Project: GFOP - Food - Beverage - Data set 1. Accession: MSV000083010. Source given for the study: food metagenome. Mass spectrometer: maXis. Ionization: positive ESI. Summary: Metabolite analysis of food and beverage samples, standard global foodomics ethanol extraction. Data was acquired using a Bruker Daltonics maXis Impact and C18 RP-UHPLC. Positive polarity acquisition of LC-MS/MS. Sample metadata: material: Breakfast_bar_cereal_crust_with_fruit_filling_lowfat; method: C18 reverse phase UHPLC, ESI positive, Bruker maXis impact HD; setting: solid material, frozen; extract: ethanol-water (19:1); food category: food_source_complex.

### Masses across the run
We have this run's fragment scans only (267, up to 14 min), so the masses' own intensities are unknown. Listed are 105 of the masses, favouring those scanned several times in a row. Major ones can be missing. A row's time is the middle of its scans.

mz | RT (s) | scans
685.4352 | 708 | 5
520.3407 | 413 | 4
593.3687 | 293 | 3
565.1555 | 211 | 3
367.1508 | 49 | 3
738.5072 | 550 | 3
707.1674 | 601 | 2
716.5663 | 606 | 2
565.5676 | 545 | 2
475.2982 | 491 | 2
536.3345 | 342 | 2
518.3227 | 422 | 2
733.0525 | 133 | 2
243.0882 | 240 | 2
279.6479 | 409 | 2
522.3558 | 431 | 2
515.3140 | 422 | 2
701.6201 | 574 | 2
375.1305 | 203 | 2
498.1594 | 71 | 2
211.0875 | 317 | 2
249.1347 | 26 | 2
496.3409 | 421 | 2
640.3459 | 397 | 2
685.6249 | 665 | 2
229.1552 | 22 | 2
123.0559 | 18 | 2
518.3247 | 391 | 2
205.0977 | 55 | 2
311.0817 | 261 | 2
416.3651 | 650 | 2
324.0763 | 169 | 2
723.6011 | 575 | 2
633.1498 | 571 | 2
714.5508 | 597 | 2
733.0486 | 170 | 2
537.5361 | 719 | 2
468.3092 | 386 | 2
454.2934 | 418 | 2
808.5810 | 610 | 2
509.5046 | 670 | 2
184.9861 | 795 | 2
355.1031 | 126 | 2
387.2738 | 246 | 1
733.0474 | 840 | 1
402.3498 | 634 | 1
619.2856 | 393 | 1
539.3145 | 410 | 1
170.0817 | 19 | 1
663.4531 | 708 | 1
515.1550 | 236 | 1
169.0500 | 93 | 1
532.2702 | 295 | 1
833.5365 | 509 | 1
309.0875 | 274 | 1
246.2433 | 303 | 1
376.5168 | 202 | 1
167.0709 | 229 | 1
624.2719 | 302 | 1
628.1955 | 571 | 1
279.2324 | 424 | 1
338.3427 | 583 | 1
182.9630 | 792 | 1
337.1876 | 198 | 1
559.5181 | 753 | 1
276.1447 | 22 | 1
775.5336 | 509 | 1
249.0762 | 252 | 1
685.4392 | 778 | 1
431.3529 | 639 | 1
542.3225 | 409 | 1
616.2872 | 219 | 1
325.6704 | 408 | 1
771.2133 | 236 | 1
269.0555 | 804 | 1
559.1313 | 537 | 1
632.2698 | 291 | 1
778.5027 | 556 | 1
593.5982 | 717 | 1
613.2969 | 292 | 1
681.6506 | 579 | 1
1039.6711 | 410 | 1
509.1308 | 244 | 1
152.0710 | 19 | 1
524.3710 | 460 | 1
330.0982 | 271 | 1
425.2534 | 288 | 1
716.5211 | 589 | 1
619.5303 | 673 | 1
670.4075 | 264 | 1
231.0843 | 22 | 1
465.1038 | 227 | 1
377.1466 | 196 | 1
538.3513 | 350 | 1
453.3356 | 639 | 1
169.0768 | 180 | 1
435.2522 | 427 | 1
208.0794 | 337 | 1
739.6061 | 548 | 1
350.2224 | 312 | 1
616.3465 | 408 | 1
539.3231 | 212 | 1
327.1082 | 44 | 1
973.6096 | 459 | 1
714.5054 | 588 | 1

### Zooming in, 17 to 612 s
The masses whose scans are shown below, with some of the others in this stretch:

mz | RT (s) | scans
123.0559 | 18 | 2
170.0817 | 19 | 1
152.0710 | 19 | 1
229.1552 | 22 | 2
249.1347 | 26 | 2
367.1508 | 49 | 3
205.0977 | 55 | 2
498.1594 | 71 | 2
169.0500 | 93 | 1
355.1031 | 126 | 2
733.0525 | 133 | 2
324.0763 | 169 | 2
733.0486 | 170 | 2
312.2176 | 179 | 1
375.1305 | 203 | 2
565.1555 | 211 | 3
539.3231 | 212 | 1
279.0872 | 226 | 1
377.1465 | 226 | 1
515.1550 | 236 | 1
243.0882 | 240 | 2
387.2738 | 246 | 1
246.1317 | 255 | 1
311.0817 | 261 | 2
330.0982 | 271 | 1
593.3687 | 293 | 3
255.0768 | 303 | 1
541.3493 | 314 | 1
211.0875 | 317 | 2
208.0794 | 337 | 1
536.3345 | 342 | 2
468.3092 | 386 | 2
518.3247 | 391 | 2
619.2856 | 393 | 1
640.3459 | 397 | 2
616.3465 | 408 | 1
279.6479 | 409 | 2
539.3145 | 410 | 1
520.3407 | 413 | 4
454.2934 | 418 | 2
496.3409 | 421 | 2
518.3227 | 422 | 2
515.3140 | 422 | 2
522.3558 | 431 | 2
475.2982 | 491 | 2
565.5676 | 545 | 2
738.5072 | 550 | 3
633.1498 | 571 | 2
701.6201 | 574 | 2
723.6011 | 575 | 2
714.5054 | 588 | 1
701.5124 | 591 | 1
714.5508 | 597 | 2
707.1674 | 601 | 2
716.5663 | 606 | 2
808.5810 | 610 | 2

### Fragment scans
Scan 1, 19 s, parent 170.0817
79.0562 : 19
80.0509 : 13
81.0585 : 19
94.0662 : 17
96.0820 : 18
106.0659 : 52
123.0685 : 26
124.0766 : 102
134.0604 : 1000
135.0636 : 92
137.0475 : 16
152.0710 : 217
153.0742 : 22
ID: Putatively pyridoxine (C8H11NO3, [M+H]+): n1cc(CO)c(CO)c(O)c1C.
Peak formulas, by exact mass: 94.0662: C6H8N+ (loss of C2H4O3) | 96.0820: C6H10N+ (loss of C2H2O3) | 106.0659: C7H8N+ (loss of CH2O2 + H2O) | 124.0766: C7H10NO+ (loss of CH2O2) | 134.0604: C8H8NO+ (loss of 2 H2O) | 152.0710: C8H10NO2+ (loss of H2O)

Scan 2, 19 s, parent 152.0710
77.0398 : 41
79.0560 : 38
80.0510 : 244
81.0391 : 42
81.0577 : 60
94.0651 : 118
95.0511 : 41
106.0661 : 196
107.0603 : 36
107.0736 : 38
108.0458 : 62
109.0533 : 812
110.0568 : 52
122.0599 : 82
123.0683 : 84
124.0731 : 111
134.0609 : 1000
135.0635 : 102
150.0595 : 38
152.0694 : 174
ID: Comes out with scan 1, and the two masses fit one molecule, C8H11NO3, as [M+H]+ there and [M+H-H2O]+ here. So this ion is probably C8H10NO2+.
Peak formulas, by exact mass: 77.0398: C6H5+ (loss of C2H5NO2) | 94.0651: C6H8N+ (loss of C2H2O2) | 106.0661: C7H8N+ (loss of CH2O2) | 108.0458: C6H6NO+ (loss of C2H4O) | 109.0533: C6H7NO+• | 122.0599: C7H8NO+ (loss of CH2O) | 134.0609: C8H8NO+ (loss of H2O)

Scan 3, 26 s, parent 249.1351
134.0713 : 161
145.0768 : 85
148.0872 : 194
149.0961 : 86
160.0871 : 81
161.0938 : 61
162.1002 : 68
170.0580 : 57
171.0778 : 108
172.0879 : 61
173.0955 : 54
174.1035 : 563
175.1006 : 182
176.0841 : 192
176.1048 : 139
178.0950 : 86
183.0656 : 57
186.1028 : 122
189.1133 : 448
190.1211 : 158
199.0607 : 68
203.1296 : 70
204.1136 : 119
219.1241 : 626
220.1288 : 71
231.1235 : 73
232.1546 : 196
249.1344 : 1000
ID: Neutral losses: CH2O to 219.1241, CH3NO to 204.1136, C2H4O2 to 189.1133, C2H5NO2 to 174.1035. Fragments with one fitting formula: 160.0871 C9H10N3+, 148.0872 C8H10N3+, 145.0768 C9H9N2+, 134.0713 C7H8N3+.

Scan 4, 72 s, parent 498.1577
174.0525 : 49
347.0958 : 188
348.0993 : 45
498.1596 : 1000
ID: Likely formula C20H29NO12 ([M+Na]+, ion C20H29NNaO12+). (p = 0.99).
Ranked candidates for C20H29NO12 [M+Na]+: NC(=O)C(OC1OC(COC2OC(CO)C(O)C(O)C2O)C(O)C(O)C1O)c1ccccc1: 14% | CC(=O)Nc1ccc(OC2OC(COC3OC(CO)C(O)C(O)C3O)C(O)C(O)C2O)cc1 (in silico): 10% | other: 76%
Peak formulas, by exact mass: 174.0525: C8H9NNaO2+ | 347.0958: C12H20NaO10+ | 498.1596: C20H29NNaO12+ precursor

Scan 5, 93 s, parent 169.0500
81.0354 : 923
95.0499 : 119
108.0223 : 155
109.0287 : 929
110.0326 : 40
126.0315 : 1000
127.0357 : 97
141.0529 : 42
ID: Likely formula C8H8O4 ([M+H]+, ion C8H9O4+). (p = 0.99).
Peak formulas, by exact mass: 95.0499: C6H7O+ (loss of C2H2O3) | 109.0287: C6H5O2+ (loss of C2H4O2) | 126.0315: C6H6O3+•

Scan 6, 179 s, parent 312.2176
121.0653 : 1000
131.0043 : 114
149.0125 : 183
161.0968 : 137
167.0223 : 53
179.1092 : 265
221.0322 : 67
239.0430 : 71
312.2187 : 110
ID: Tentative formulas, best first: C17H30NO4+ 0.27.

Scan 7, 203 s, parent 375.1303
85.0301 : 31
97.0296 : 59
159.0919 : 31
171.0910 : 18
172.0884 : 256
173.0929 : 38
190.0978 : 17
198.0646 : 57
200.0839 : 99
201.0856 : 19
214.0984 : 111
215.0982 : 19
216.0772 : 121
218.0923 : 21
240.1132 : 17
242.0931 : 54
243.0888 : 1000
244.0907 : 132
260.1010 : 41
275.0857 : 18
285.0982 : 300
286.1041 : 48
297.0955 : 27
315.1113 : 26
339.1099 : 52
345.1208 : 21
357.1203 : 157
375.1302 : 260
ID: Likely formula C17H18N4O6 ([M+H]+, ion C17H19N4O6+). (p = 0.96).
Ranked candidates for C17H18N4O6 [M+H]+: Cc1cc2nc3c(=O)[nH]c(=O)nc-3n(CC(O)C(O)C(=O)CO)c2cc1C: 27% | Cc1cc2nc3c(=O)[nH]c(=O)nc-3n(CC3OC(O)C(O)C3O)c2cc1C: 6% | other: 67%
Peak formulas, by exact mass: 97.0296: C5H5O2+ | 172.0884: C10H10N3+ | 214.0984: C12H12N3O+ | 216.0772: C11H10N3O2+ | 242.0931: C13H12N3O2+ | 243.0888: C12H11N4O2+ | 285.0982: C14H13N4O3+ (loss of C3H6O3) | 339.1099: C17H15N4O4+ (loss of 2 H2O) | 357.1203: C17H17N4O5+ (loss of H2O) | 375.1302: C17H19N4O6+ precursor

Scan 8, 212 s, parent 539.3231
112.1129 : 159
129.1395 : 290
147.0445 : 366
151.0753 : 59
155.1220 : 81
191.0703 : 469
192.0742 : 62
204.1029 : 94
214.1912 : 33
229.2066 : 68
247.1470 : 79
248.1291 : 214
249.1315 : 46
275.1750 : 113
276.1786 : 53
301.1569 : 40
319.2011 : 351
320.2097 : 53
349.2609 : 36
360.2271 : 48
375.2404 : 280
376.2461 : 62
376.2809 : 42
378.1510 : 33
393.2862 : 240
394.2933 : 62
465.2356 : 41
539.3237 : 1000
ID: Likely formula C30H42N4O5 ([M+H]+, ion C30H43N4O5+). (p = 0.99).
Ranked candidates for C30H42N4O5 [M+H]+: COc1ccc(C=CC(=O)N2CCCCNCCCNC(c3ccc(O)cc3)CC(=O)NCCC2)cc1OC (in silico): 13% | other: 87%
Peak formulas, by exact mass: 112.1129: C7H14N+ | 129.1395: C7H17N2+ | 147.0445: C9H7O2+ | 151.0753: C9H11O2+ | 191.0703: C11H11O3+ | 204.1029: C12H14NO2+ | 248.1291: C14H18NO3+ | 301.1569: C17H21N2O3+ | 320.2097: C18H28N2O3+• | 349.2609: C19H33N4O2+ | 375.2404: C20H31N4O3+ | 393.2862: C21H37N4O3+ | 539.3237: C30H43N4O5+ precursor

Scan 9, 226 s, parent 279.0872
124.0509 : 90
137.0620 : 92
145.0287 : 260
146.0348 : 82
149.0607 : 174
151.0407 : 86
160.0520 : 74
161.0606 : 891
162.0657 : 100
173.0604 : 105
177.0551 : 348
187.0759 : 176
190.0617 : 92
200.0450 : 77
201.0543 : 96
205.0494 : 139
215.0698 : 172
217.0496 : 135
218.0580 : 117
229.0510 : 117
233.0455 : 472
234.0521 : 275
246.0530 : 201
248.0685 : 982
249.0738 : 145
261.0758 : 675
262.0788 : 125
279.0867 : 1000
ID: Likely formula C14H14O6 ([M+H]+, ion C14H15O6+). (p = 0.92).
Peak formulas, by exact mass: 145.0287: C9H5O2+ | 149.0607: C9H9O2+ | 161.0606: C10H9O2+ | 173.0604: C11H9O2+ | 177.0551: C10H9O3+ | 187.0759: C12H11O2+ (loss of C2H4O4) | 217.0496: C12H9O4+ (loss of C2H6O2) | 218.0580: C12H10O4+• | 229.0510: C13H9O4+ | 233.0455: C12H9O5+ (loss of C2H6O) | 246.0530: C13H10O5+• | 248.0685: C13H12O5+• | 261.0758: C14H13O5+ (loss of H2O) | 279.0867: C14H15O6+ precursor

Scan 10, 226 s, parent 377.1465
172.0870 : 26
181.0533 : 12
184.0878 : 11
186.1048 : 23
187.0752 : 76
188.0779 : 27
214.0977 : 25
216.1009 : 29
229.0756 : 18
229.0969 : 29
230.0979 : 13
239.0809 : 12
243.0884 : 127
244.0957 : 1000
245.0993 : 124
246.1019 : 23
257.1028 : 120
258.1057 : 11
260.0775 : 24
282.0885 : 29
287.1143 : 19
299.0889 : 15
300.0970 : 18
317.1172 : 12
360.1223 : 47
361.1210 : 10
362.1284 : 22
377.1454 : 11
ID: Best ion formula, uncertain: C17H21N4O6+. The call may need more than this one scan. (p = 0.69).
Ranked candidates for C17H20N4O6 [M+H]+: Riboflavin, Cc1cc2nc3c(=O)[nH]c(=O)nc-3n(CC(O)C(O)C(O)CO)c2cc1C: 52% | other: 48%
Peak formulas, by exact mass: 257.1028: C12H17O6+ | 360.1223: C17H18N3O6+ (loss of NH3) | 377.1454: C17H21N4O6+ precursor

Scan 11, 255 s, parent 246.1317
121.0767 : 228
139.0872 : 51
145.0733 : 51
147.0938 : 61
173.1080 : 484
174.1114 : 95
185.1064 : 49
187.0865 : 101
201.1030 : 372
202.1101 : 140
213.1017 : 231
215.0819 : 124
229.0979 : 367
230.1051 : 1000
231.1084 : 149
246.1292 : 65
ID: Fragments with one fitting formula: 139.0872 C7H11N2O+, 121.0767 C7H9N2+.

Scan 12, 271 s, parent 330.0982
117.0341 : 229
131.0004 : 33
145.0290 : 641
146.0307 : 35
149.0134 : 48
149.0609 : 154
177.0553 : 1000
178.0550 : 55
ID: Ion formula C17H16NO6+; adduct and structure open. (p = 1.00).
Peak formulas, by exact mass: 117.0341: C8H5O+ | 145.0290: C9H5O2+ | 149.0609: C9H9O2+ | 177.0553: C10H9O3+

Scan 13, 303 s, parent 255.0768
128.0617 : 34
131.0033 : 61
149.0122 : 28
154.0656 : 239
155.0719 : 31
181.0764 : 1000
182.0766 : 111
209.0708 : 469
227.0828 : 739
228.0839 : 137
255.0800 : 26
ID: Likely formula C14H10N2O3 ([M+H]+, ion C14H11N2O3+). (p = 0.99).
Ranked candidates for C14H10N2O3 [M+H]+: 9H-Pyrido(3,4-b)indole-3-carboxylic acid, 1-acetyl-, CC(=O)c1nc(C(=O)O)cc2c1[nH]c1ccccc12: 15% | O=C(O)c1cc2c([nH]c3ccccc32)c(C=CO)n1 (in silico): 10% | other: 75%
Peak formulas, by exact mass: 154.0656: C11H8N+ | 181.0764: C12H9N2+ (loss of C2H2O3) | 227.0828: C13H11N2O2+ (loss of CO) | 255.0800: C14H11N2O3+ precursor

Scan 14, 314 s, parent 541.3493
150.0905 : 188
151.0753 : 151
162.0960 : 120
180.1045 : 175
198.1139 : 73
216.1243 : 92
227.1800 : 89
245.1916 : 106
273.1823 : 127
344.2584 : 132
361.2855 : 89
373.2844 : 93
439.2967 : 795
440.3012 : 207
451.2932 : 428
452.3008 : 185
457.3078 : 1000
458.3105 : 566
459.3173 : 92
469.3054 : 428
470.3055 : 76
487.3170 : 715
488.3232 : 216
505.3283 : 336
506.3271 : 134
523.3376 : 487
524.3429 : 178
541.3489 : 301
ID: Likely formula C28H48N2O8 ([M+H]+, ion C28H49N2O8+). (p = 0.74).
Peak formulas, by exact mass: 151.0753: C9H11O2+ | 198.1139: C10H16NO3+ | 216.1243: C10H18NO4+ | 227.1800: C17H23+ | 245.1916: C17H25O+ | 273.1823: C13H25N2O4+ | 344.2584: C22H34NO2+ | 361.2855: C22H37N2O2+ | 439.2967: C27H39N2O3+ | 451.2932: C25H41NO6+• | 452.3008: C25H42NO6+ (loss of C3H7NO2) | 457.3078: C27H41N2O4+ | 469.3054: C25H43NO7+• | 505.3283: C28H45N2O6+ (loss of 2 H2O) | 541.3489: C28H49N2O8+ precursor

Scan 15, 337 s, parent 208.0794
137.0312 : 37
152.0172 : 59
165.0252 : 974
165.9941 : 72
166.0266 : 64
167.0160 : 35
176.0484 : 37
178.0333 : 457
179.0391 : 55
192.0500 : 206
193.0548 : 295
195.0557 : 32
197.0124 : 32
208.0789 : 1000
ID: Best ion formula, uncertain: C11H14NOS+. The call may need more than this one scan. (p = 0.80).
Peak formulas, by exact mass: 152.0172: C7H6NOS+ (loss of C4H8) | 165.0252: C8H7NOS+• | 178.0333: C9H8NOS+ (loss of C2H6) | 208.0789: C11H14NOS+ precursor

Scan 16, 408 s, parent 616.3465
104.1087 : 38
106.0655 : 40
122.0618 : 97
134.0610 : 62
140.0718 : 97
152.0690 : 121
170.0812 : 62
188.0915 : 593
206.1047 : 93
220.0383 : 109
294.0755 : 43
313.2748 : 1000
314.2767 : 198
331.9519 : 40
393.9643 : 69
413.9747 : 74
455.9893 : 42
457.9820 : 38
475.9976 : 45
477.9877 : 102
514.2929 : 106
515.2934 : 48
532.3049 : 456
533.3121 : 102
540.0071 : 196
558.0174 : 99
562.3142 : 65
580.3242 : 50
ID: Likely formula C27H54NO12P ([M+H]+, ion C27H55NO12P+). (p = 0.92).
Ranked candidates for C27H54NO12P [M+H]+: CCCCCCCCCCCCCCCC(=O)OCC(O)COP(=O)(O)OCCNCC1(O)OCC(O)C(O)C1O: 41% | CCCCCCCCCCCCCCCC(=O)OC(CO)COP(=O)(O)OCCNCC1(O)OCC(O)C(O)C1O: 13% | other: 46%
Peak formulas, by exact mass: 106.0655: C7H8N+ | 134.0610: C8H8NO+ | 140.0718: C7H10NO2+ | 170.0812: C8H12NO3+ | 220.0383: C7H11NO5P+ | 294.0755: C10H17NO7P+ | 313.2748: C19H37O3+ | 532.3049: C26H47NO8P+ | 533.3121: C23H50O11P+ (loss of C4H5NO)

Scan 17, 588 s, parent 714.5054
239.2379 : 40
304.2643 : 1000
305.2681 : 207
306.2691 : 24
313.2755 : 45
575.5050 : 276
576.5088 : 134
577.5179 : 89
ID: Likely formula C39H72NO8P ([M+H]+, ion C39H73NO8P+). (p = 0.87).
Peak formulas, by exact mass: 239.2379: C16H31O+ | 304.2643: C20H34NO+ | 313.2755: C19H37O3+ | 575.5050: C37H67O4+

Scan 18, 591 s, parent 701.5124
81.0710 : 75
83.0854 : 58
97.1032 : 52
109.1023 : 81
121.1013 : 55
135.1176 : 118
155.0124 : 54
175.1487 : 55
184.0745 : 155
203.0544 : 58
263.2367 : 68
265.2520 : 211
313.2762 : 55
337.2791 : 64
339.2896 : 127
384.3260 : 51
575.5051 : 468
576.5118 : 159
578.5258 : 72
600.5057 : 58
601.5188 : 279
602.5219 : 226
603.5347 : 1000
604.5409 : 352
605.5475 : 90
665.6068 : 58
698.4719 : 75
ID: Likely formula C39H73O8P ([M+H]+, ion C39H74O8P+). (p = 0.96).
Peak formulas, by exact mass: 81.0710: C6H9+ | 83.0854: C6H11+ | 109.1023: C8H13+ | 121.1013: C9H13+ | 135.1176: C10H15+ | 175.1487: C13H19+ | 313.2762: C19H37O3+ | 339.2896: C21H39O3+ | 575.5051: C37H67O4+ | 576.5118: C37H68O4+• | 603.5347: C39H71O4+ (loss of H3PO4)

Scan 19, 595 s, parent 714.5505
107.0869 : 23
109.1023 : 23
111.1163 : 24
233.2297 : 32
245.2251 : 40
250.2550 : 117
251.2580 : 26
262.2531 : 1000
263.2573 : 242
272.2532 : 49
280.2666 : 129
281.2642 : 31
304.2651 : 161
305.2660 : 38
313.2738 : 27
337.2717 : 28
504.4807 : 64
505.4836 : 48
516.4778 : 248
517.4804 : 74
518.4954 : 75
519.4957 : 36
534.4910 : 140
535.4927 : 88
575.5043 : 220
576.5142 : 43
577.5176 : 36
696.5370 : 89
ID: A weak lead: HexCer 34:2;O3, C40H75NO9, [M+H]+. (p = 0.51).
Peak formulas, by exact mass: 250.2550: C17H32N+ | 262.2531: C18H32N+ | 304.2651: C20H34NO+ | 504.4807: C33H62NO2+ | 518.4954: C34H64NO2+ | 534.4910: C34H64NO3+ | 535.4927: C38H63O+ | 575.5043: C37H67O4+

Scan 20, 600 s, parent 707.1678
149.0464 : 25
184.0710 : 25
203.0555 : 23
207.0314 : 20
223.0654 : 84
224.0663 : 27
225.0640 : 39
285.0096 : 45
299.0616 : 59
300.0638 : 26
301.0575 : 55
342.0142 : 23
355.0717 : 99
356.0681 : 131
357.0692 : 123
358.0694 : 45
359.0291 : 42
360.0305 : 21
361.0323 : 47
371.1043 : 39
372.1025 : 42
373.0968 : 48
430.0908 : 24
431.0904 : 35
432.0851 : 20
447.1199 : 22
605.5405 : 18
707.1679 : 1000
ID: Likely siloxane background ion. A better scan would help confirm this. (p = 0.93)

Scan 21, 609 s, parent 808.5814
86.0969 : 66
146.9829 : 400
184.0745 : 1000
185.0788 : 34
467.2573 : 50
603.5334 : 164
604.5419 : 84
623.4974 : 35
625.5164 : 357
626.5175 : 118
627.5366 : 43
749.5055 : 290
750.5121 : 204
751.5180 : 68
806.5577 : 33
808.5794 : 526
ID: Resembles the [M+Na]+ spectrum of PC 36:1 (m/z 810.5983); the precursor differs by -H2. That gives C44H84NO8P ([M+Na]+). Likely change: two fewer hydrogens (one more ring or double bond). The link is tentative.
Peak formulas, by exact mass: 146.9829: C2H5NaO4P+ | 603.5334: C37H72NaO4+ | 808.5794: C44H84NNaO8P+ precursor

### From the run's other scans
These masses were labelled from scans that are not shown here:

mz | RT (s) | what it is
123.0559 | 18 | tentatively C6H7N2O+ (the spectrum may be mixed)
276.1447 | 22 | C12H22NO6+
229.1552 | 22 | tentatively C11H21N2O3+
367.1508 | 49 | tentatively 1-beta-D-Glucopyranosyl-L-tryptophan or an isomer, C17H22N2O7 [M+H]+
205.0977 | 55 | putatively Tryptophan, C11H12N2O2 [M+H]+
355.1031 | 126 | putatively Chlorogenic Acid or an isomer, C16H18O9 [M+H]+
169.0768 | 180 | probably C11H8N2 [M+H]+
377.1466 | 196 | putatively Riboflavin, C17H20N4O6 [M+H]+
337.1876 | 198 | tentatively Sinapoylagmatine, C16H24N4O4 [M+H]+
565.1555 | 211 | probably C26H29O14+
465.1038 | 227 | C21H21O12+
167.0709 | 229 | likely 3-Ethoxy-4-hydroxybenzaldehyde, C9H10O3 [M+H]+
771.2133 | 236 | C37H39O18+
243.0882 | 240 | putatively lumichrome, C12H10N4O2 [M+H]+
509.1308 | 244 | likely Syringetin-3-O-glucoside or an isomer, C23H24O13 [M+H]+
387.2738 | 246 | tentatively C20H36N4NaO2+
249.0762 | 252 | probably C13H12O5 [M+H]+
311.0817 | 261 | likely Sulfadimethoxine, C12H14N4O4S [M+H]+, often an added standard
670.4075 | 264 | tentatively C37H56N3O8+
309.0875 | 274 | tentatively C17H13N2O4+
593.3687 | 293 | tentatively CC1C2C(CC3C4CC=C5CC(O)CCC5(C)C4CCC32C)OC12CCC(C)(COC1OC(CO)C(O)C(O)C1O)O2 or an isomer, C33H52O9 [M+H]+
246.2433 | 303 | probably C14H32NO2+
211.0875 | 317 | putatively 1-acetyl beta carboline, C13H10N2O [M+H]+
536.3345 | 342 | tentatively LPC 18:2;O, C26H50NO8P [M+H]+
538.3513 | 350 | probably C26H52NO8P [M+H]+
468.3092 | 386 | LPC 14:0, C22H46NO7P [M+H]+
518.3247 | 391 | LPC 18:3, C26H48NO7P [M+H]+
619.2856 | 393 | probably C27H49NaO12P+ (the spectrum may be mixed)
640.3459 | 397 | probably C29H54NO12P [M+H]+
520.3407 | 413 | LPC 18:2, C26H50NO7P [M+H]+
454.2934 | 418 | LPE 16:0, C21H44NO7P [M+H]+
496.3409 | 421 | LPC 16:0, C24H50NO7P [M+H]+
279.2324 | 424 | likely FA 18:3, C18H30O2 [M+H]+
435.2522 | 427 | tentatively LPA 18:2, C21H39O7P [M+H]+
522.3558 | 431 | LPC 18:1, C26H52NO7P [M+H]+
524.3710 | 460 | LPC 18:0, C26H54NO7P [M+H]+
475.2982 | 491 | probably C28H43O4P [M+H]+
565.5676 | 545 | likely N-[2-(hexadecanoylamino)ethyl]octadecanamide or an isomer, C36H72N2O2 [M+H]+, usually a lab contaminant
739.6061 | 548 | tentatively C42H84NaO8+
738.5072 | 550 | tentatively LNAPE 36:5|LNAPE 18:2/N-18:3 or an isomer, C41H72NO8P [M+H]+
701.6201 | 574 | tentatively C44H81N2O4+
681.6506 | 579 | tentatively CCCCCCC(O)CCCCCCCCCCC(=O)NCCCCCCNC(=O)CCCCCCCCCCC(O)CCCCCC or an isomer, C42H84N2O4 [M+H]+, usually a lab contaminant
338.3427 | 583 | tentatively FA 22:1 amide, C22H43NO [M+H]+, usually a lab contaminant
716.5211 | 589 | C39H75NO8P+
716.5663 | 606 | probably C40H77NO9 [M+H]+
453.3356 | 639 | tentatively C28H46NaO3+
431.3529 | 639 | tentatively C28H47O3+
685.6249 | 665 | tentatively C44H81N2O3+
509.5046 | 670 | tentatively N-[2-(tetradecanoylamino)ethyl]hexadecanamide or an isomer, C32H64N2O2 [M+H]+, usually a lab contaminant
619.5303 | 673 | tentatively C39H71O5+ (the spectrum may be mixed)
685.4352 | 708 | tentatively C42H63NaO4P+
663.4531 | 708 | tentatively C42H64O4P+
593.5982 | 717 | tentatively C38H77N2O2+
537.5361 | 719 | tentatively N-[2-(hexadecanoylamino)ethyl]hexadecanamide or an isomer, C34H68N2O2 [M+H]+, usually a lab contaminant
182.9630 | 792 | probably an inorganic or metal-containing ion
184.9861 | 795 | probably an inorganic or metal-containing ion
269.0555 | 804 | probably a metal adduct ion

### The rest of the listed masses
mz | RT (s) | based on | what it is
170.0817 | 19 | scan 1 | putatively pyridoxine, C8H11NO3 [M+H]+
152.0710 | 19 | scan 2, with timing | probably [M+H-H2O]+ of the molecule that gives 170.0817 (putatively pyridoxine)
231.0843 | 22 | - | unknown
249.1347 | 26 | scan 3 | unknown
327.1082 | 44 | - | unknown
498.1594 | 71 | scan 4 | probably C20H29NO12 [M+Na]+
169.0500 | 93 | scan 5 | probably C8H8O4 [M+H]+
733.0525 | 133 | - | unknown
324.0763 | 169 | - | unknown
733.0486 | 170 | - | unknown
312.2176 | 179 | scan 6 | unknown
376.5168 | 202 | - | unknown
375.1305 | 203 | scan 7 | probably C17H18N4O6 [M+H]+
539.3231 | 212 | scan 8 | probably C30H42N4O5 [M+H]+
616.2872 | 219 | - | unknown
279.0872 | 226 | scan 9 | probably C14H14O6 [M+H]+
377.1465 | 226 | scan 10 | tentatively C17H21N4O6+
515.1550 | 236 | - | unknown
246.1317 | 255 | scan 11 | unknown
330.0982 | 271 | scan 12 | C17H16NO6+
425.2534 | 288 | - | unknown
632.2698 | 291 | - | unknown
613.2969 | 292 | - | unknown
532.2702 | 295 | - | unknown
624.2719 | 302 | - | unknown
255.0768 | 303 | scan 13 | probably C14H10N2O3 [M+H]+
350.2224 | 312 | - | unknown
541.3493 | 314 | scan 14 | probably C28H48N2O8 [M+H]+
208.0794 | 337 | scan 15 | tentatively C11H14NOS+
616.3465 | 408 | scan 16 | probably C27H54NO12P [M+H]+
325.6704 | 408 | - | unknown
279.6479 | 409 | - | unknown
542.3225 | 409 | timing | probably [M+Na]+ of the molecule that gives 520.3407 (LPC 18:2)
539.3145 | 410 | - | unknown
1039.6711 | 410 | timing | probably [2M+H]+ of the molecule that gives 520.3407 (LPC 18:2)
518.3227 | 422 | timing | probably [M+Na]+ of the molecule that gives 496.3409 (LPC 16:0)
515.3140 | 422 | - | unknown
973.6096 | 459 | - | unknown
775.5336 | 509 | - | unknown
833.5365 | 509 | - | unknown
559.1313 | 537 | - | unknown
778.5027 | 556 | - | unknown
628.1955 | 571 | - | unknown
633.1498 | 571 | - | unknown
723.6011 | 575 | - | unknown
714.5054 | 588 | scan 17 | probably C39H72NO8P [M+H]+
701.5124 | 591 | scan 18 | probably C39H73O8P [M+H]+
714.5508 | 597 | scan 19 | tentatively HexCer 34:2;O3, C40H75NO9 [M+H]+
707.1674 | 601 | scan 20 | probably a siloxane background ion
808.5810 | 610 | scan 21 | probably C44H84NO8P [M+Na]+
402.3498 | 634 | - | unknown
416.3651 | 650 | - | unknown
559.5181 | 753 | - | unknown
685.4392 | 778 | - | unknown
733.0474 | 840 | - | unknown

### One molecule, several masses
- At 19 s, 2 masses probably come from one molecule, putatively pyridoxine (C8H11NO3): 170.0817 [M+H]+ and 152.0710 [M+H-H2O]+.
- At 413 s, 3 masses probably come from one molecule, LPC 18:2 (C26H50NO7P): 520.3407 [M+H]+, 542.3225 [M+Na]+ and 1039.6711 [2M+H]+.
- At 421 s, 2 masses probably come from one molecule, LPC 16:0 (C24H50NO7P): 496.3409 [M+H]+ and 518.3227 [M+Na]+.